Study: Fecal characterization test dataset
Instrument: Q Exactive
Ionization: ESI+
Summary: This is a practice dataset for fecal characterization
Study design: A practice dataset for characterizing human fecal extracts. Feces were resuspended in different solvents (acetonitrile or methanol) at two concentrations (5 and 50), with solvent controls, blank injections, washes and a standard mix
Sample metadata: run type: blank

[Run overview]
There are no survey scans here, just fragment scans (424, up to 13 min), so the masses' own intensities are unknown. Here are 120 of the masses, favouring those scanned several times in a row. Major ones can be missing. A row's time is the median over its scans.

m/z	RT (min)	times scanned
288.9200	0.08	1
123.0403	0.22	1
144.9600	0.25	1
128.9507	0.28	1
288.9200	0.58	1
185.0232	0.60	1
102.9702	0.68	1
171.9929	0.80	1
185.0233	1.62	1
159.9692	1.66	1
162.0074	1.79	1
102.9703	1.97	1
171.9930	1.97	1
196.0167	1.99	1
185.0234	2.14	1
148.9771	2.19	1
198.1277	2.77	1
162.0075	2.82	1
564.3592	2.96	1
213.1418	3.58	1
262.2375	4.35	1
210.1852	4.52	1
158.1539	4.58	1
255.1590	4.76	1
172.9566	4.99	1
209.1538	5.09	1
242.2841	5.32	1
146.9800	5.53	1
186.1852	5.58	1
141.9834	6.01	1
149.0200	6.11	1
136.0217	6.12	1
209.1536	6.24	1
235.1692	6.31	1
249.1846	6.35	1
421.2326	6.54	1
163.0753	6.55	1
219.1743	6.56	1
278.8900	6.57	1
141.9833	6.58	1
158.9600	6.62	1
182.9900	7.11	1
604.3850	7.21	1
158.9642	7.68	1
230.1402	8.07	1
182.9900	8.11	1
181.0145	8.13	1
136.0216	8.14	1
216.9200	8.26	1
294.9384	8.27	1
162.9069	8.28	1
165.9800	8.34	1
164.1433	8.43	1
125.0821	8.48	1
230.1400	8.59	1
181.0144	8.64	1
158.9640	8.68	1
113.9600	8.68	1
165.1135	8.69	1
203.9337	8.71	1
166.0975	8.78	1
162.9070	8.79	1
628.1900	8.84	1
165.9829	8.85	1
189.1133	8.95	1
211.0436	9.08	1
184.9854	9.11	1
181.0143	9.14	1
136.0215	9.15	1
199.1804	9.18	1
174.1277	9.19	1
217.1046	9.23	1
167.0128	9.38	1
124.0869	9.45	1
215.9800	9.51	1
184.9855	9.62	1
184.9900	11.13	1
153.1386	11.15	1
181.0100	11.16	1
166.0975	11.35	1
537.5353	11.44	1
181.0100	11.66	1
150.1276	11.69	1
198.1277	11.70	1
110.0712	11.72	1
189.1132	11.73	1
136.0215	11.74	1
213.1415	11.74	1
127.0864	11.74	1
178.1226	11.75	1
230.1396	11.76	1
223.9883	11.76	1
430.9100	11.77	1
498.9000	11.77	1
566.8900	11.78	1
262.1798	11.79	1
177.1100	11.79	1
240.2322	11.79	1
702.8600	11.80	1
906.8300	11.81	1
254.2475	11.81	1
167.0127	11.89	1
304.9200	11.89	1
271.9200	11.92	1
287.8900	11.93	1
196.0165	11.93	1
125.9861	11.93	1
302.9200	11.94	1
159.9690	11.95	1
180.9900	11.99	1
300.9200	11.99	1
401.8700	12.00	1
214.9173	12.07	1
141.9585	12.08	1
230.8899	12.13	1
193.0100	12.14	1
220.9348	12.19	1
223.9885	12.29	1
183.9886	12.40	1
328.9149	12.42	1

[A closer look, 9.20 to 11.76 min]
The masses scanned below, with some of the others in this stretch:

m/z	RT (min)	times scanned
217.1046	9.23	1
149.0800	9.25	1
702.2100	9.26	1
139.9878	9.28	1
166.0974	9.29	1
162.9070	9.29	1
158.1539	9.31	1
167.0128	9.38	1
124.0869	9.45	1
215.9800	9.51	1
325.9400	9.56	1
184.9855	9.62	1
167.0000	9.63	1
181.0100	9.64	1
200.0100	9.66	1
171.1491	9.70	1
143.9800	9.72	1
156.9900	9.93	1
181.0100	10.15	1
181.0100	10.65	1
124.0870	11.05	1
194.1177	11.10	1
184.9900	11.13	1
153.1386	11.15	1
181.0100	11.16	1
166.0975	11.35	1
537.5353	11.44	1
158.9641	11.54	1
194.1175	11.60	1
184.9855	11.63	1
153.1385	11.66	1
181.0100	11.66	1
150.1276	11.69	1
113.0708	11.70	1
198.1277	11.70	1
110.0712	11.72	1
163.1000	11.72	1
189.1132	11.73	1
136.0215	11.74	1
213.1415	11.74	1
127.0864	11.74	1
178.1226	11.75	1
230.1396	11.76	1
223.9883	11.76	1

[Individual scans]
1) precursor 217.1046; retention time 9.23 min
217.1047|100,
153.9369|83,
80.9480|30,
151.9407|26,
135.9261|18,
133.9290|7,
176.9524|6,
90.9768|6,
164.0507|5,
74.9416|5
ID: Reads as inorganic or metal-containing ion.

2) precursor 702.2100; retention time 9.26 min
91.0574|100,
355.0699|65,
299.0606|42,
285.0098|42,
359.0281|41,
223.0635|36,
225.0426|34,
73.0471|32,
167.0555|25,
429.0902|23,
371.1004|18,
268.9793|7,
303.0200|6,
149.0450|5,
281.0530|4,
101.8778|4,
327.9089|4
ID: Reads as siloxane background ion.

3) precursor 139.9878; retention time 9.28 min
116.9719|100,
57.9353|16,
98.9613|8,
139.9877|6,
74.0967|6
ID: Reads as inorganic or metal-containing ion. This scan alone may not settle the call.

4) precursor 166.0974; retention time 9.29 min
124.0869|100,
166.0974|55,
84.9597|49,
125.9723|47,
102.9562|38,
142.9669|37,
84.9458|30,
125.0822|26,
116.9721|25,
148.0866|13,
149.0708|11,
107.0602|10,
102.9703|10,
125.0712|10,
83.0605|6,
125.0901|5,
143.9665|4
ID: Ion C8H12N3O+, likely [M+H]+ of C8H11N3O; structure open. Some main peaks are unassigned, so the spectrum may be mixed.

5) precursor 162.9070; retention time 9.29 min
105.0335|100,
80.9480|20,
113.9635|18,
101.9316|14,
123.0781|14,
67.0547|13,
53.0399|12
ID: Reads as inorganic or metal-containing ion. This scan alone may not settle the call.

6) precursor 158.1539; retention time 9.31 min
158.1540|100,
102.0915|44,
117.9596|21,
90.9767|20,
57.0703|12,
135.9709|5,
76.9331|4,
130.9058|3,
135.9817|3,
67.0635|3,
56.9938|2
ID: Ion C9H20NO+, likely [M+H]+ of C9H19NO; structure open.
Annotated peaks:
  57.0703 = C4H9+
  102.0915 = C5H12NO+
  158.1540 = C9H20NO+ precursor

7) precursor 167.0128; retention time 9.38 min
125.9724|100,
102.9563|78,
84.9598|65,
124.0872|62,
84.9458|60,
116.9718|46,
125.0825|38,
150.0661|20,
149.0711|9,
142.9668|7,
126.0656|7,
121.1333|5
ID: Reads as inorganic or metal-containing ion.

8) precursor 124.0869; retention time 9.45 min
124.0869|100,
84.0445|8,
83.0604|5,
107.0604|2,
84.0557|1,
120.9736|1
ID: Ion formula C6H10N3+; adduct and structure open. Class: Diazines.
Annotated peaks:
  83.0604 = C4H7N2+
  84.0557 = C3H6N3+
  107.0604 = C6H7N2+
  124.0869 = C6H10N3+ precursor

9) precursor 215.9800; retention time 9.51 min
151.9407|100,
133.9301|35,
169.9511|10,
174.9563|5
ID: Reads as inorganic or metal-containing ion.

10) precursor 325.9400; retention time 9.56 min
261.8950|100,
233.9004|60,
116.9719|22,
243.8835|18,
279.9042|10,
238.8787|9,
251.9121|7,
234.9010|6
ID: Reads as inorganic or metal-containing ion.

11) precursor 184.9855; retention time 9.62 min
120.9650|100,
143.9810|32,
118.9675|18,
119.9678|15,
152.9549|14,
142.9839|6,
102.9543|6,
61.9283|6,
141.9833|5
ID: Reads as inorganic or metal-containing ion.

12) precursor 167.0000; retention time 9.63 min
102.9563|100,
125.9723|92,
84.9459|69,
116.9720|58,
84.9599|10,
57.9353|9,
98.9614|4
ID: Reads as inorganic or metal-containing ion.

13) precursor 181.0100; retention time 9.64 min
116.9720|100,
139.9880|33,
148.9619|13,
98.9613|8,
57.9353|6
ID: Reads as inorganic or metal-containing ion.

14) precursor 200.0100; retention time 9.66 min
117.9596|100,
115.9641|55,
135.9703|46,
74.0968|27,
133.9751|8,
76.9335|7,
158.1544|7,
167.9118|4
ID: Reads as inorganic or metal-containing ion.

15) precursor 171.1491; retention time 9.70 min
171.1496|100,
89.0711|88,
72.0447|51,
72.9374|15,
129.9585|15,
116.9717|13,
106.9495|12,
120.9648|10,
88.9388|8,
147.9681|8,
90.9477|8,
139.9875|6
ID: Tentatively 3-Cyclohexyl-1,1-dimethylurea, CN(C)C(=O)NC1CCCCC1 (C9H18N2O, [M+H]+).
Structure candidates for C9H18N2O [M+H]+, most likely first:
  3-Cyclohexyl-1,1-dimethylurea, CN(C)C(=O)NC1CCCCC1 (0.57)
  none of these (0.43)
Annotated peaks:
  72.0447 = C3H6NO+
  89.0711 = C3H9N2O+
  171.1496 = C9H19N2O+ precursor

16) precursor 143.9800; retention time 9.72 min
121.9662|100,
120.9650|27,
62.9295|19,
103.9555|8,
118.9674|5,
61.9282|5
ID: Reads as inorganic or metal-containing ion.

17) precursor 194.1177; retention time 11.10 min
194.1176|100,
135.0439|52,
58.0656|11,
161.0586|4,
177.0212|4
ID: Ion C11H16NO2+, likely [M+H]+ of C11H15NO2; structure open.
Structure candidates for C11H15NO2 [M+H]+, most likely first:
  1,3-Benzodioxolylbutanamine, CCC(N)Cc1ccc2c(c1)OCO2 (0.15)
  none of these (0.85)
Annotated peaks:
  58.0656 = C3H8N+
  135.0439 = C8H7O2+
  194.1176 = C11H16NO2+ precursor

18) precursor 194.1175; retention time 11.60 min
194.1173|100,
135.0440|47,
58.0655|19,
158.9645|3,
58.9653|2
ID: Ion C11H16NO2+, likely [M+H]+ of C11H15NO2; structure open.
Structure candidates for C11H15NO2 [M+H]+, most likely first:
  1,3-Benzodioxolylbutanamine, CCC(N)Cc1ccc2c(c1)OCO2 (0.35)
  3-[[ethyl(methyl)amino]methyl]benzoic acid, CCN(C)Cc1cccc(C(=O)O)c1 (0.05)
  none of these (0.60)
Annotated peaks:
  58.0655 = C3H8N+
  135.0440 = C8H7O2+
  194.1173 = C11H16NO2+ precursor

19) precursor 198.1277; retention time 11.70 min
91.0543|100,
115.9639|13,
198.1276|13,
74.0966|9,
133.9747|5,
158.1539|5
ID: Ion formula C14H16N+; adduct and structure open. Class: Benzene and substituted derivatives.
Annotated peaks:
  91.0543 = C7H7+
  198.1276 = C14H16N+ precursor

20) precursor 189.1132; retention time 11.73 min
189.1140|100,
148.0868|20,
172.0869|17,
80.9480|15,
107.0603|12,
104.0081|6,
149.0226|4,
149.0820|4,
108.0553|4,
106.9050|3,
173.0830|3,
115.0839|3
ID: Ion formula C10H13N4+; adduct and structure open. May be an in-source fragment.
Annotated peaks:
  107.0603 = C6H7N2+
  108.0553 = C5H6N3+
  148.0868 = C8H10N3+
  149.0820 = C7H9N4+
  172.0869 = C10H10N3+
  173.0830 = C9H9N4+
  189.1140 = C10H13N4+ precursor

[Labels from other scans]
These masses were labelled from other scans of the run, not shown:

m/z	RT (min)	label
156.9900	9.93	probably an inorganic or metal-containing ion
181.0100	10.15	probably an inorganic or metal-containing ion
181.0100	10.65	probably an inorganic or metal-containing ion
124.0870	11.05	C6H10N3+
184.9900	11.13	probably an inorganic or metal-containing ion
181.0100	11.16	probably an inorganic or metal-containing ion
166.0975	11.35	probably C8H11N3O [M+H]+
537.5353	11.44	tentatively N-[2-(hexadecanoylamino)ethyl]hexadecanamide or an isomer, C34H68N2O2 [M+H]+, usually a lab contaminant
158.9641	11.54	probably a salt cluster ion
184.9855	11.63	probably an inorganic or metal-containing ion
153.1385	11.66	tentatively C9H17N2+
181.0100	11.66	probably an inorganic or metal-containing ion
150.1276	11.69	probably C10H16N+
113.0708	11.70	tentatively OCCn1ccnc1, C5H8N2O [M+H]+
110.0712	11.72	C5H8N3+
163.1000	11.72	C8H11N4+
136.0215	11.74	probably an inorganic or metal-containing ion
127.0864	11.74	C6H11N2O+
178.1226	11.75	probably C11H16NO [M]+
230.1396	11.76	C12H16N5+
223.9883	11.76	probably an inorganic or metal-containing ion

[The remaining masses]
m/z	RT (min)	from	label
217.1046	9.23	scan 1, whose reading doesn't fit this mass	no label
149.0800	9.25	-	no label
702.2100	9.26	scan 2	probably a siloxane background ion
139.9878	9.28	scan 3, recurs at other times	probably an inorganic or metal-containing ion (perhaps background, or a peak's tail)
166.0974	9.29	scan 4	probably C8H11N3O [M+H]+ (the spectrum may be mixed)
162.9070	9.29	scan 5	probably an inorganic or metal-containing ion
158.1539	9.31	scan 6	probably C9H19NO [M+H]+
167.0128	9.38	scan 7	probably an inorganic or metal-containing ion
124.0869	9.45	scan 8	C6H10N3+
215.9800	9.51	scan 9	probably an inorganic or metal-containing ion
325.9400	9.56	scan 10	probably an inorganic or metal-containing ion
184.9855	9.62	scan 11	probably an inorganic or metal-containing ion
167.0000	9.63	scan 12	probably an inorganic or metal-containing ion
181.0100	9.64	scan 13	probably an inorganic or metal-containing ion
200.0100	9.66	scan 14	probably an inorganic or metal-containing ion
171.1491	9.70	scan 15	tentatively 3-Cyclohexyl-1,1-dimethylurea, C9H18N2O [M+H]+
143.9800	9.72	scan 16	probably an inorganic or metal-containing ion
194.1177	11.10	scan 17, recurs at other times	probably C11H15NO2 [M+H]+ (perhaps background, or a peak's tail)
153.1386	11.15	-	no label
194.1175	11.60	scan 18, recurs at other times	probably C11H15NO2 [M+H]+ (perhaps background, or a peak's tail)
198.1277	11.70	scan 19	C14H16N+
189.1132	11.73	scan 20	C10H13N4+
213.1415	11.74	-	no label